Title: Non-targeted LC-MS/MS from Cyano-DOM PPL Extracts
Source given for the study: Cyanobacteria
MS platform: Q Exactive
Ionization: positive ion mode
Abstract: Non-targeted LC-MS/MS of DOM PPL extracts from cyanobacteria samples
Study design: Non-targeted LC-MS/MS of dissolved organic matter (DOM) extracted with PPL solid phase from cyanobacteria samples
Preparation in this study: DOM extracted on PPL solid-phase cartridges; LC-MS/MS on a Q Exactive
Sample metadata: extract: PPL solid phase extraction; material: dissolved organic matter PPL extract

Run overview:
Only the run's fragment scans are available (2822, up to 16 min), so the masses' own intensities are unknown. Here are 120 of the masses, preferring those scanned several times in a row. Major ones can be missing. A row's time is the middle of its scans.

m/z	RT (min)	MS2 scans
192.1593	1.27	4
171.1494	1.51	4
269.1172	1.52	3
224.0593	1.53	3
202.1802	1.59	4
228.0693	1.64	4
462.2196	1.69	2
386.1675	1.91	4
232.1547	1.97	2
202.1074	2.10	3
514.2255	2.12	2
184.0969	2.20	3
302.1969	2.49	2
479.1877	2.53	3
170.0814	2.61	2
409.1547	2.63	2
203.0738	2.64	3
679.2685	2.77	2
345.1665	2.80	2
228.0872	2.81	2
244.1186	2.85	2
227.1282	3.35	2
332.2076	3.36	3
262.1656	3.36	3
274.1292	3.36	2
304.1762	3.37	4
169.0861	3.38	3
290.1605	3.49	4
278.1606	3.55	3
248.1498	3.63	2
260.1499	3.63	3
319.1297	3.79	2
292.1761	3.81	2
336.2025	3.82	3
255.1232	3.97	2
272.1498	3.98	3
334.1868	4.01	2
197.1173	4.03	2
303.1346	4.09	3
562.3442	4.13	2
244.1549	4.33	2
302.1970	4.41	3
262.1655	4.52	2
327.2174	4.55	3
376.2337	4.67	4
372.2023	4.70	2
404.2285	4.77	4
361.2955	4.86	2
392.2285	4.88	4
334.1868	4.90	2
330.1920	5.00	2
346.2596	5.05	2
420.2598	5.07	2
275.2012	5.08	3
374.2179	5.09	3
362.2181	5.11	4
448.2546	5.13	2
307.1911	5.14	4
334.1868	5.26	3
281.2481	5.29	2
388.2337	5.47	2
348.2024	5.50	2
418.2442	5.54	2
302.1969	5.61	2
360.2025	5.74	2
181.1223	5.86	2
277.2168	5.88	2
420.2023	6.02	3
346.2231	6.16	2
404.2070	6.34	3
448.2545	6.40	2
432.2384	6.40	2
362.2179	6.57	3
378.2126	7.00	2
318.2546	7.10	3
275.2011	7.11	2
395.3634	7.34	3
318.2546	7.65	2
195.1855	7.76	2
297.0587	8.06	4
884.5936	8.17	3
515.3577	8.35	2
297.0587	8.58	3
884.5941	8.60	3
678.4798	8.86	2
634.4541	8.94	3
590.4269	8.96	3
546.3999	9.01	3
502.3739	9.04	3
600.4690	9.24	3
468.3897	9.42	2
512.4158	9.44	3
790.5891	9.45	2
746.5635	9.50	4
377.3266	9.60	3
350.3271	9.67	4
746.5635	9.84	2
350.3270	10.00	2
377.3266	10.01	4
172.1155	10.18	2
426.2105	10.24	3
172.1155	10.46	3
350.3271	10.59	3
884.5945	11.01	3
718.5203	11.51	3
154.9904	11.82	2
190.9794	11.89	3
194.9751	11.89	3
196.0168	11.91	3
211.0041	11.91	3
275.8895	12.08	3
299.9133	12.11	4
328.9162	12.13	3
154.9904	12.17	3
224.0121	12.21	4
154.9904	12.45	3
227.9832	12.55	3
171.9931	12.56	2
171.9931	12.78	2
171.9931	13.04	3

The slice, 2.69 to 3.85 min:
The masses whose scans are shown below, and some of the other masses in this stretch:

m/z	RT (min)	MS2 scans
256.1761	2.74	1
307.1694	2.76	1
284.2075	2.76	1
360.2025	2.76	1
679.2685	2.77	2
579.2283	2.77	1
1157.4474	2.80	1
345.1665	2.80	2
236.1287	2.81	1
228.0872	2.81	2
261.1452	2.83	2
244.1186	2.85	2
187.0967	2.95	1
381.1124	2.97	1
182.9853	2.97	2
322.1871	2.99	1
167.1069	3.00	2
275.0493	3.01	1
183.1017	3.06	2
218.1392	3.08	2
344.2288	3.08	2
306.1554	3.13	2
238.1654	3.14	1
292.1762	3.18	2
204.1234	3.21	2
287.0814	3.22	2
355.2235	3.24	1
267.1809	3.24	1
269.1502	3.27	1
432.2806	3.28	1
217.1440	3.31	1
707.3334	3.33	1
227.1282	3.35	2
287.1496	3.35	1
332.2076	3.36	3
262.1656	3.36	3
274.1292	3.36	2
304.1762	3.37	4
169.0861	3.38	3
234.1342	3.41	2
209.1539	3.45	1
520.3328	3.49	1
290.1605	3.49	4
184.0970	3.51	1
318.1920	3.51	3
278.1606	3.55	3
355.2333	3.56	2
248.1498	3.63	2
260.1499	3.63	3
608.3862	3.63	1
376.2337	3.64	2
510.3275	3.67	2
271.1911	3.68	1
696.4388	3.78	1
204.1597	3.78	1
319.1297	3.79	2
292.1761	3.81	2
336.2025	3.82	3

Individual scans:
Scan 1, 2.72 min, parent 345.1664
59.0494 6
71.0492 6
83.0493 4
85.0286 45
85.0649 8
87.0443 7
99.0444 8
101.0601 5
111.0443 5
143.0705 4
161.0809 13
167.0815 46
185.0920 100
By mass alone: 99.0444 C5H7O2+, 87.0443 C4H7O2+, 85.0286 C4H5O2+, 59.0494 C3H7O+. Ranked ion formulas (unconfirmed): C15H25N2O7+ 0.36.

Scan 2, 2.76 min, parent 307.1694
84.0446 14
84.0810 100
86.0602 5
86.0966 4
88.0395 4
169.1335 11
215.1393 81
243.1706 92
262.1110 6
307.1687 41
Ranked ion formulas (unconfirmed): C13H27N2O4S+ 0.72. If right, neutral C13H26N2O4S, [M+H]+. Under C13H27N2O4S+: fragments: 262.1110 C11H20NO4S+, 243.1706 C12H23N2O3+, 215.1393 C10H19N2O3+, 169.1335 C9H17N2O+, 88.0395 C3H6NO2+, 86.0602 C4H8NO+, 84.0810 C5H10N+, 84.0446 C4H6NO+.

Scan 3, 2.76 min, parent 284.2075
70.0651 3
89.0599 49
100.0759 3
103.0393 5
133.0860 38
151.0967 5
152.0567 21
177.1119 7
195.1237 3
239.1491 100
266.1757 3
Tentatively 3,6,9,12,15-Pentaoxaheptadecan-1-ol, CCOCCOCCOCCOCCOCCO (C12H26O6, [M+NH4]+). Class: Organooxygen compounds.
Peak assignments:
89.0599: C4H9O2+
103.0393: C4H7O3+
133.0860: C6H13O3+
151.0967: C6H15O4+
239.1491: C10H23O6+ loss of C2H7N
Possible structures for C12H26O6 [M+NH4]+ (probability):
3,6,9,12,15-Pentaoxaheptadecan-1-ol, CCOCCOCCOCCOCCOCCO: 0.53
not listed: 0.47

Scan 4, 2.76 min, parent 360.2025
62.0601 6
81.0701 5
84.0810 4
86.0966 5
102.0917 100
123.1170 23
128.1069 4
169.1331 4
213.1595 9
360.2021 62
C17H30NO7+; most likely C17H29NO7 as [M+H]+. No structure assigned.
Peak assignments:
62.0601: C2H8NO+
81.0701: C6H9+
86.0966: C5H12N+
102.0917: C5H12NO+
123.1170: C9H15+
128.1069: C7H14NO+
360.2021: C17H30NO7+ (precursor)
Possible structures for C17H29NO7 [M+H]+ (probability):
CC1(C)CC(OC(=O)CC(CC(=O)O)C(=O)O)CC(C)(C)N1CCO (in silico): 0.13
not listed: 0.87

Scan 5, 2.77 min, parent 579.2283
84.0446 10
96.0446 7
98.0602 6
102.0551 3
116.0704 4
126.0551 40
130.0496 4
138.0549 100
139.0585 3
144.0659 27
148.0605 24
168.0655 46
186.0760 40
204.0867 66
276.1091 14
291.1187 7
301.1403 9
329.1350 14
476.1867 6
By mass alone: 144.0659 C6H10NO3+, 84.0446 C4H6NO+.

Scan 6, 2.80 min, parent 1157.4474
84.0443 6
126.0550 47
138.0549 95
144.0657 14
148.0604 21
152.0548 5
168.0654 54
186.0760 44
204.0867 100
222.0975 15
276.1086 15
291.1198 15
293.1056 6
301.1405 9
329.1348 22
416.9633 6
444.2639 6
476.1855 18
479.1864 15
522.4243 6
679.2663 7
By mass alone: 144.0657 C6H10NO3+, 84.0443 C4H6NO+.

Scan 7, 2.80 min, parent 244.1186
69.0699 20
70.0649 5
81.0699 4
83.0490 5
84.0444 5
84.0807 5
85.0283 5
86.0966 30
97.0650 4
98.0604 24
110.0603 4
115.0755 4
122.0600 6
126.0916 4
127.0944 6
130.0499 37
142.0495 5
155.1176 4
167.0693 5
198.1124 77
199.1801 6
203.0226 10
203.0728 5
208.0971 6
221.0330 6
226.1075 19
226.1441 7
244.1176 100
C11H18NO5+; most likely C11H17NO5 as [M+H]+. No structure assigned. Class: Carboxylic acids and derivatives. A better scan would help confirm this.
Peak assignments:
69.0699: C5H9+
70.0649: C4H8N+
81.0699: C6H9+
83.0490: C5H7O+
84.0444: C4H6NO+
84.0807: C5H10N+
85.0283: C4H5O2+
86.0966: C5H12N+
97.0650: C6H9O+
98.0604: C5H8NO+
110.0603: C6H8NO+
115.0755: C6H11O2+
122.0600: C7H8NO+
126.0916: C7H12NO+
130.0499: C5H8NO3+
142.0495: C6H8NO3+
198.1124: C10H16NO3+ loss of CH2O2
208.0971: C11H14NO3+ loss of 2 H2O
226.1075: C11H16NO4+ loss of H2O
244.1176: C11H18NO5+ (precursor)
Possible structures for C11H17NO5 [M+H]+ (probability):
CC(C)CC(C(=O)O)N1CC(C(=O)O)CC1=O: 0.30
CCC(C)C(C(=O)O)N1CC(C(=O)O)CC1=O: 0.04
not listed: 0.66

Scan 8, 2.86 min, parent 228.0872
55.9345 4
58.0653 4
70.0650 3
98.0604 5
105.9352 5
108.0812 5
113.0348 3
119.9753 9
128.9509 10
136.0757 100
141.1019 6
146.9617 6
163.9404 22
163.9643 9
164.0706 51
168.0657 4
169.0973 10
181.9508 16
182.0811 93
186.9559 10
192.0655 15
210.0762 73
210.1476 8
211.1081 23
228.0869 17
C10H14NO5+; most likely C10H13NO5 as [M+H]+. No structure assigned. A better scan would help confirm this.
Peak assignments:
58.0653: C3H8N+
98.0604: C5H8NO+
108.0812: C7H10N+
136.0757: C8H10NO+ loss of C2H4O4
164.0706: C9H10NO2+ loss of CH2O2 + H2O
182.0811: C9H12NO3+ loss of CH2O2
192.0655: C10H10NO3+ loss of 2 H2O
210.0762: C10H12NO4+ loss of H2O
228.0869: C10H14NO5+ (precursor)

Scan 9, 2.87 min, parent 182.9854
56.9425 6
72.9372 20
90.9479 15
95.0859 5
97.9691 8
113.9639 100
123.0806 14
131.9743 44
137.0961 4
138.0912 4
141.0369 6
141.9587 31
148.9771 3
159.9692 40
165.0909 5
Likely inorganic or metal-containing ion.

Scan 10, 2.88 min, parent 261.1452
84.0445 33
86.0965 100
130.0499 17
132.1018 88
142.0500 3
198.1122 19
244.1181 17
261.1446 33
[M+H]+ of gamma-Glutamylleucine (C11H20N2O5); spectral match. CC(C)CC(N=C(O)CCC(N)C(=O)O)C(=O)O Stereochemistry is not determined. Compound class: Organic acids and derivatives / Carboxylic acids and derivatives.
Peak assignments:
84.0445: C4H6NO+
86.0965: C5H12N+
130.0499: C5H8NO3+
132.1018: C6H14NO2+
142.0500: C6H8NO3+
198.1122: C10H16NO3+ loss of CH5NO2
244.1181: C11H18NO5+ loss of NH3
261.1446: C11H21N2O5+ (precursor)

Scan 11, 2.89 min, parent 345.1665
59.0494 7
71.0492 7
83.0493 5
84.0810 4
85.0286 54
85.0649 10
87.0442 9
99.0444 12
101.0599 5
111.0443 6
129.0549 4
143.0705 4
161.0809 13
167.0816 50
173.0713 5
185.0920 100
By mass alone: 99.0444 C5H7O2+, 87.0442 C4H7O2+, 85.0286 C4H5O2+, 59.0494 C3H7O+. Ranked ion formulas (unconfirmed): C15H25N2O7+ 0.36.

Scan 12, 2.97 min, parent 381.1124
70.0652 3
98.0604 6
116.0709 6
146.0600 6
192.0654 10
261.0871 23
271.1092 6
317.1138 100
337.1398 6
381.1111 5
Ranked ion formulas (unconfirmed): C17H21N2O6S+ 0.82. If right, neutral C17H20N2O6S, [M+H]+. Under C17H21N2O6S+: peaks explained: 337.1398 C16H21N2O6+, 317.1138 C16H17N2O5+, 271.1092 C15H15N2O3+, 261.0871 C13H13N2O4+, 192.0654 C10H10NO3+, 146.0600 C9H8NO+, 116.0709 C5H10NO2+, 98.0604 C5H8NO+.

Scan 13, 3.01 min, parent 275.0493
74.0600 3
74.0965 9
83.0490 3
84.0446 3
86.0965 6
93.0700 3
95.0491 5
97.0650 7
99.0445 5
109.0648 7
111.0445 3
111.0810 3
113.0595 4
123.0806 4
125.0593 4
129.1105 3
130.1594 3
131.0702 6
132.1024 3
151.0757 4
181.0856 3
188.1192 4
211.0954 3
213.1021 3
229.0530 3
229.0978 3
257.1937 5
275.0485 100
Best ion formula, uncertain: C13H11N2O3S+. A better scan would help confirm this.

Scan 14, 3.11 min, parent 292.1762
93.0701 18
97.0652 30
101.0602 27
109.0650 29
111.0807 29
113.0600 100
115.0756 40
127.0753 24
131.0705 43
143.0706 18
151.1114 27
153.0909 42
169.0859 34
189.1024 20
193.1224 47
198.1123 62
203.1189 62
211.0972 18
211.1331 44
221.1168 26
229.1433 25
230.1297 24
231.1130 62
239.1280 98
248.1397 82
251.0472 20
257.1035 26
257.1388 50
Best ion formula, uncertain: C13H26NO6+.
Peak assignments:
93.0701: C7H9+
97.0652: C6H9O+
101.0602: C5H9O2+
109.0650: C7H9O+
111.0807: C7H11O+
113.0600: C6H9O2+
115.0756: C6H11O2+
127.0753: C7H11O2+
131.0705: C6H11O3+
143.0706: C7H11O3+
151.1114: C10H15O+
153.0909: C9H13O2+
193.1224: C12H17O2+
198.1123: C10H16NO3+
211.0972: C11H15O4+
211.1331: C12H19O3+
221.1168: C13H17O3+
229.1433: C12H21O4+ loss of CH5NO2
239.1280: C13H19O4+ loss of 2 H2O + NH3
257.1388: C13H21O5+ loss of H2O + NH3

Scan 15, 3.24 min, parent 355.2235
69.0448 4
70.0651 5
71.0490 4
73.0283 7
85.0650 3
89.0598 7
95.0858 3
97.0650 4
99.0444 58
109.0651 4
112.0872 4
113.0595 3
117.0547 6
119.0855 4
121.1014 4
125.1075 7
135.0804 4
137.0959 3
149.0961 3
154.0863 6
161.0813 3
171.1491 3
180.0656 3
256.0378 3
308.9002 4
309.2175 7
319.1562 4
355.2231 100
C18H31N2O5+; most likely C18H30N2O5 as [M+H]+. No structure assigned.
Peak assignments:
69.0448: C3H5N2+
70.0651: C4H8N+
71.0490: C4H7O+
73.0283: C3H5O2+
85.0650: C5H9O+
95.0858: C7H11+
97.0650: C6H9O+
99.0444: C5H7O2+
109.0651: C7H9O+
113.0595: C6H9O2+
117.0547: C5H9O3+
119.0855: C9H11+
121.1014: C9H13+
125.1075: C7H13N2+
135.0804: C9H11O+
137.0959: C9H13O+
149.0961: C10H13O+
154.0863: C8H12NO2+
161.0813: C7H13O4+
171.1491: C9H19N2O+
180.0656: C9H10NO3+
309.2175: C17H29N2O3+ loss of CH2O2
355.2231: C18H31N2O5+ (precursor)

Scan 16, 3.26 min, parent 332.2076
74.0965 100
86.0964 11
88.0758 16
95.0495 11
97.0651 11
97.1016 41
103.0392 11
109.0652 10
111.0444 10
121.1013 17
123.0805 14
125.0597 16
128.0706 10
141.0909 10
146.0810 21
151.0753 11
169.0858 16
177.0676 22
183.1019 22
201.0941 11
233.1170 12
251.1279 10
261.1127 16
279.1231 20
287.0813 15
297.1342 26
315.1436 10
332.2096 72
By mass alone: 146.0810 C6H12NO3+, 121.1013 C9H13+, 111.0444 C6H7O2+, 109.0652 C7H9O+, 103.0392 C4H7O3+, 97.1016 C7H13+, 97.0651 C6H9O+, 95.0495 C6H7O+, 88.0758 C4H10NO+, 86.0964 C5H12N+, 74.0965 C4H12N+. Ranked ion formulas (unconfirmed): C16H30NO6+ 0.33.

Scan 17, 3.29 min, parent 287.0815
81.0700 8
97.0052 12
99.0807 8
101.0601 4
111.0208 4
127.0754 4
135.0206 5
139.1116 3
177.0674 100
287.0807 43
[M+H]+ of C9H20O6P2, probably CCC1(COP(C)(=O)OC)COP(C)(=O)OC1. Class: Organooxygen compounds.
Peak assignments:
81.0700: C6H9+
97.0052: CH6O3P+
99.0807: C6H11O+
111.0208: C2H8O3P+
127.0754: C7H11O2+
135.0206: C4H8O3P+
177.0674: C7H14O3P+ from *CC1(CC)COP(C)(=O)OC1
287.0807: C9H21O6P2+ (precursor)
Possible structures for C9H20O6P2 [M+H]+ (probability):
CCC1(COP(C)(=O)OC)COP(C)(=O)OC1: 0.76
not listed: 0.24

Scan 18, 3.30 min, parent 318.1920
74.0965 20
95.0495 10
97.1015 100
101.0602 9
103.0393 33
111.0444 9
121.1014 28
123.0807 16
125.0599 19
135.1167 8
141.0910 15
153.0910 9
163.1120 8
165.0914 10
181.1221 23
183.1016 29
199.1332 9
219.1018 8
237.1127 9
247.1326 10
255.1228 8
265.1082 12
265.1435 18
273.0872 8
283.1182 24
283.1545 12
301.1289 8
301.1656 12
Best ion formula, uncertain: C15H28NO6+.
Peak assignments:
95.0495: C6H7O+
97.1015: C7H13+
101.0602: C5H9O2+
103.0393: C4H7O3+
111.0444: C6H7O2+
121.1014: C9H13+
123.0807: C8H11O+
125.0599: C7H9O2+
135.1167: C10H15+
141.0910: C8H13O2+
153.0910: C9H13O2+
163.1120: C11H15O+
165.0914: C10H13O2+
181.1221: C11H17O2+
183.1016: C10H15O3+
199.1332: C11H19O3+
219.1018: C13H15O3+
237.1127: C13H17O4+
247.1326: C15H19O3+
255.1228: C13H19O5+
265.1435: C15H21O4+ loss of 2 H2O + NH3
283.1545: C15H23O5+ loss of H2O + NH3
301.1656: C15H25O6+ loss of NH3

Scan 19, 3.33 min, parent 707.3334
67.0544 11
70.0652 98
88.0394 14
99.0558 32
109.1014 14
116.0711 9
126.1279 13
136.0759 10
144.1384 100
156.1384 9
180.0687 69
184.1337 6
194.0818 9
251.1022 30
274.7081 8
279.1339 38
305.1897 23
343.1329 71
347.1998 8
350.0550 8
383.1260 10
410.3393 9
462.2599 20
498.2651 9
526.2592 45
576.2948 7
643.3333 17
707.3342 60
By mass alone: 126.1279 C8H16N+, 116.0711 C5H10NO2+, 109.1014 C8H13+, 99.0558 C4H7N2O+, 88.0394 C3H6NO2+, 70.0652 C4H8N+, 67.0544 C5H7+. Often a marker: 70.0652 (proline immonium); isomers are possible.

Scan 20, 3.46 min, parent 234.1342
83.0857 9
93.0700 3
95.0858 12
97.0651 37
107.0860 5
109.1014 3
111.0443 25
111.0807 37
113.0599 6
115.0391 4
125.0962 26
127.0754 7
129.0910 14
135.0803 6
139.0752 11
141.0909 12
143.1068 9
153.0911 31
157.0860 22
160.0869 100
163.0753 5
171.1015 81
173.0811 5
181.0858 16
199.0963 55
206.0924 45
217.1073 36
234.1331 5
C10H20NO5+; most likely C10H16O5 as [M+NH4]+. No structure assigned.
Peak assignments:
83.0857: C6H11+
95.0858: C7H11+
97.0651: C6H9O+
107.0860: C8H11+
111.0443: C6H7O2+
111.0807: C7H11O+
113.0599: C6H9O2+
115.0391: C5H7O3+
125.0962: C8H13O+
127.0754: C7H11O2+
129.0910: C7H13O2+
135.0803: C9H11O+
139.0752: C8H11O2+
141.0909: C8H13O2+ loss of C2H7NO3
143.1068: C8H15O2+ loss of C2H5NO3
153.0911: C9H13O2+
157.0860: C8H13O3+ loss of C2H7NO2
163.0753: C10H11O2+
171.1015: C9H15O3+ loss of CH5NO2
173.0811: C8H13O4+ loss of C2H7NO
181.0858: C10H13O3+ loss of 2 H2O + NH3
199.0963: C10H15O4+ loss of H2O + NH3
217.1073: C10H17O5+ loss of NH3
234.1331: C10H20NO5+ (precursor)

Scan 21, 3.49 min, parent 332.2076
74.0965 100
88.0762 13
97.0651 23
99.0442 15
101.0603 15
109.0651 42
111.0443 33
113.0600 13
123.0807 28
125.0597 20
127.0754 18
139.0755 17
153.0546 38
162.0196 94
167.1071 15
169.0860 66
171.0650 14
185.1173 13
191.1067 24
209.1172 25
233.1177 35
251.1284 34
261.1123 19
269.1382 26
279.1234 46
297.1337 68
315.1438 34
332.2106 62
By mass alone: 113.0600 C6H9O2+, 109.0651 C7H9O+, 101.0603 C5H9O2+, 97.0651 C6H9O+, 88.0762 C4H10NO+, 74.0965 C4H12N+.

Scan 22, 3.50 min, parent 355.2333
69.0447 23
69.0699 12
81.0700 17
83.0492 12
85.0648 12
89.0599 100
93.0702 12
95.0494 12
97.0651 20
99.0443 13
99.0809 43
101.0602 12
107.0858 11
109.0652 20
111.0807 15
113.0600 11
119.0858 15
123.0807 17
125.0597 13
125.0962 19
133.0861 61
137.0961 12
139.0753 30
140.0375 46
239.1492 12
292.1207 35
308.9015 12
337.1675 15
C16H35O8+; most likely C16H34O8 as [M+H]+. No structure assigned.
Peak assignments:
69.0699: C5H9+
81.0700: C6H9+
83.0492: C5H7O+
85.0648: C5H9O+
89.0599: C4H9O2+
93.0702: C7H9+
95.0494: C6H7O+
97.0651: C6H9O+
99.0443: C5H7O2+
99.0809: C6H11O+
101.0602: C5H9O2+
107.0858: C8H11+
109.0652: C7H9O+
111.0807: C7H11O+
113.0600: C6H9O2+
119.0858: C9H11+
123.0807: C8H11O+
125.0597: C7H9O2+
125.0962: C8H13O+
133.0861: C6H13O3+
137.0961: C9H13O+
139.0753: C8H11O2+
239.1492: C10H23O6+

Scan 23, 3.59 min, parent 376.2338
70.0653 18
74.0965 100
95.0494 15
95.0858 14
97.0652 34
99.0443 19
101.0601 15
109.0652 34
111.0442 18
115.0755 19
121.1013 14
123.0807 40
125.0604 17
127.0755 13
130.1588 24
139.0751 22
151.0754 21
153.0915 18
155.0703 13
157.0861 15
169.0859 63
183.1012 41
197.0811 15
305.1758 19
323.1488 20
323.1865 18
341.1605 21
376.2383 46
Best ion formula, uncertain: C18H34NO7+.
Peak assignments:
95.0494: C6H7O+
95.0858: C7H11+
97.0652: C6H9O+
99.0443: C5H7O2+
101.0601: C5H9O2+
109.0652: C7H9O+
111.0442: C6H7O2+
115.0755: C6H11O2+
121.1013: C9H13+
123.0807: C8H11O+
125.0604: C7H9O2+
127.0755: C7H11O2+
139.0751: C8H11O2+
151.0754: C9H11O2+
153.0915: C9H13O2+
155.0703: C8H11O3+
157.0861: C8H13O3+
169.0859: C9H13O3+
183.1012: C10H15O3+
197.0811: C10H13O4+
305.1758: C18H25O4+
323.1865: C18H27O5+ loss of 2 H2O + NH3

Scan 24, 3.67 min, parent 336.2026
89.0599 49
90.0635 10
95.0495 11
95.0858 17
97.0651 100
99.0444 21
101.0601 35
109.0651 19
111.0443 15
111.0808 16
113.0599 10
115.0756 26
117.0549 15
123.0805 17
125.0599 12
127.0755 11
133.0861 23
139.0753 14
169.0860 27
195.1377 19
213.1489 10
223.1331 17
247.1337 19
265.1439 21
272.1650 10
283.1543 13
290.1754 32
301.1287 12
C15H30NO7+; most likely C15H26O7 as [M+NH4]+. No structure assigned. A better scan would help confirm this.
Peak assignments:
89.0599: C4H9O2+
95.0495: C6H7O+
95.0858: C7H11+
97.0651: C6H9O+
99.0444: C5H7O2+
101.0601: C5H9O2+
109.0651: C7H9O+
111.0443: C6H7O2+
111.0808: C7H11O+
113.0599: C6H9O2+
115.0756: C6H11O2+
117.0549: C5H9O3+
123.0805: C8H11O+
125.0599: C7H9O2+
127.0755: C7H11O2+
133.0861: C6H13O3+
139.0753: C8H11O2+
169.0860: C9H13O3+
195.1377: C12H19O2+
213.1489: C12H21O3+
223.1331: C13H19O3+
247.1337: C15H19O3+
265.1439: C15H21O4+
283.1543: C15H23O5+ loss of 2 H2O + NH3

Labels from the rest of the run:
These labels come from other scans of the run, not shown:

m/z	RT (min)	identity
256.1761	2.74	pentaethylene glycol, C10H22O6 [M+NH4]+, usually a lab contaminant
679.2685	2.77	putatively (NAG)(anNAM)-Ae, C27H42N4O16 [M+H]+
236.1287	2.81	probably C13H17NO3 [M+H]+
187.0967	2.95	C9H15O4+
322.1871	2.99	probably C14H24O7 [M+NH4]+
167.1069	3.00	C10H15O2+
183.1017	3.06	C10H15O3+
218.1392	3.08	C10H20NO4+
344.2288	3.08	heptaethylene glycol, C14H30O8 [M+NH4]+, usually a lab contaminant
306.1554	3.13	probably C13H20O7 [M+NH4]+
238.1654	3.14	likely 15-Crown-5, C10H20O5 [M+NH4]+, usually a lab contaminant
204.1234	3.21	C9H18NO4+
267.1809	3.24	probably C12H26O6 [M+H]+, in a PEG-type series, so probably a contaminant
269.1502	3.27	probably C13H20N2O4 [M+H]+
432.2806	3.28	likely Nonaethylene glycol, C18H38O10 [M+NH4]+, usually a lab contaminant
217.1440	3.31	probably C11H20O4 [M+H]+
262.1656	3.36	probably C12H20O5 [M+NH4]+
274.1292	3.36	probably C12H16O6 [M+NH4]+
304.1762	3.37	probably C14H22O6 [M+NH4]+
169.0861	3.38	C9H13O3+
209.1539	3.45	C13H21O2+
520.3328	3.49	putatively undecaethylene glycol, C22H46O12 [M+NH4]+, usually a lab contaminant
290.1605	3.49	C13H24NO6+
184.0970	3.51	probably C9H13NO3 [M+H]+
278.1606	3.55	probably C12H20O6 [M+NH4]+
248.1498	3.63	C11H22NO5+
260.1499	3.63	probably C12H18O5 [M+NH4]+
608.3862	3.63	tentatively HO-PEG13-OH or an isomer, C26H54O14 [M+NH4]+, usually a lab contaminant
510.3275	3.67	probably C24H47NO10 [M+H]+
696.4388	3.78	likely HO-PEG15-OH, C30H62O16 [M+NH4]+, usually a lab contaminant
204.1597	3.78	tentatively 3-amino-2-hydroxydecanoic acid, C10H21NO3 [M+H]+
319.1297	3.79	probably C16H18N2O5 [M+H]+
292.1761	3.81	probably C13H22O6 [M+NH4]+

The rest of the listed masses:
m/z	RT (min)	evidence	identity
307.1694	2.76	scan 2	unknown
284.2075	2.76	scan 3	tentatively 3,6,9,12,15-Pentaoxaheptadecan-1-ol, C12H26O6 [M+NH4]+, usually a lab contaminant
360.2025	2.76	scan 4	probably C17H29NO7 [M+H]+
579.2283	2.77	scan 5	unknown
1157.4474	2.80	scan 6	unknown
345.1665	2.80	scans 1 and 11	unknown
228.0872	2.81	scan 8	probably C10H13NO5 [M+H]+
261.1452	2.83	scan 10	putatively gamma-Glutamylleucine or an isomer, C11H20N2O5 [M+H]+
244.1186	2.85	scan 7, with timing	probably [M+H-NH3]+ of the molecule that gives 261.1452 (putatively gamma-Glutamylleucine or an isomer)
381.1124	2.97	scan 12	unknown
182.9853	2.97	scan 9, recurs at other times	probably an inorganic or metal-containing ion (perhaps background, or a peak's tail)
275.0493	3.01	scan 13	tentatively C13H11N2O3S+
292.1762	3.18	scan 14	tentatively C13H26NO6+
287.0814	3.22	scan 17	likely CCC1(COP(C)(=O)OC)COP(C)(=O)OC1, C9H20O6P2 [M+H]+, usually a lab contaminant
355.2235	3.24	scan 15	probably C18H30N2O5 [M+H]+
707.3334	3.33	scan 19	unknown
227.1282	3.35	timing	probably [M+H-H2O]+ of the molecule that gives 262.1656 (C12H20O5)
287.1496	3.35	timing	probably [M+H]+ of the molecule that gives 304.1762 (C14H22O6)
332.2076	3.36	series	likely a PEG-type polymer or detergent, one of a series 44.026 Da apart in neutral mass
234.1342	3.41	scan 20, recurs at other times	probably C10H16O5 [M+NH4]+ (perhaps background, or a peak's tail)
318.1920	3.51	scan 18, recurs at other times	tentatively C15H28NO6+ (perhaps background, or a peak's tail)
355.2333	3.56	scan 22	probably C16H34O8 [M+H]+, in a PEG-type series, so probably a contaminant
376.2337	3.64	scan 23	tentatively C18H34NO7+, in a PEG-type series, so probably a contaminant
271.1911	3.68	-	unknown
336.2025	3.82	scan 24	probably C15H26O7 [M+NH4]+

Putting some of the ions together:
- At 2.83 min, 2 masses probably come from one molecule, putatively gamma-Glutamylleucine or an isomer (C11H20N2O5): 261.1452 [M+H]+ and 244.1186 [M+H-NH3]+.
- At 3.36 min, 2 masses probably come from one molecule, C12H20O5: 262.1656 [M+NH4]+ and 227.1282 [M+H-H2O]+.
- At 3.37 min, 2 masses probably come from one molecule, C14H22O6: 304.1762 [M+NH4]+ and 287.1496 [M+H]+.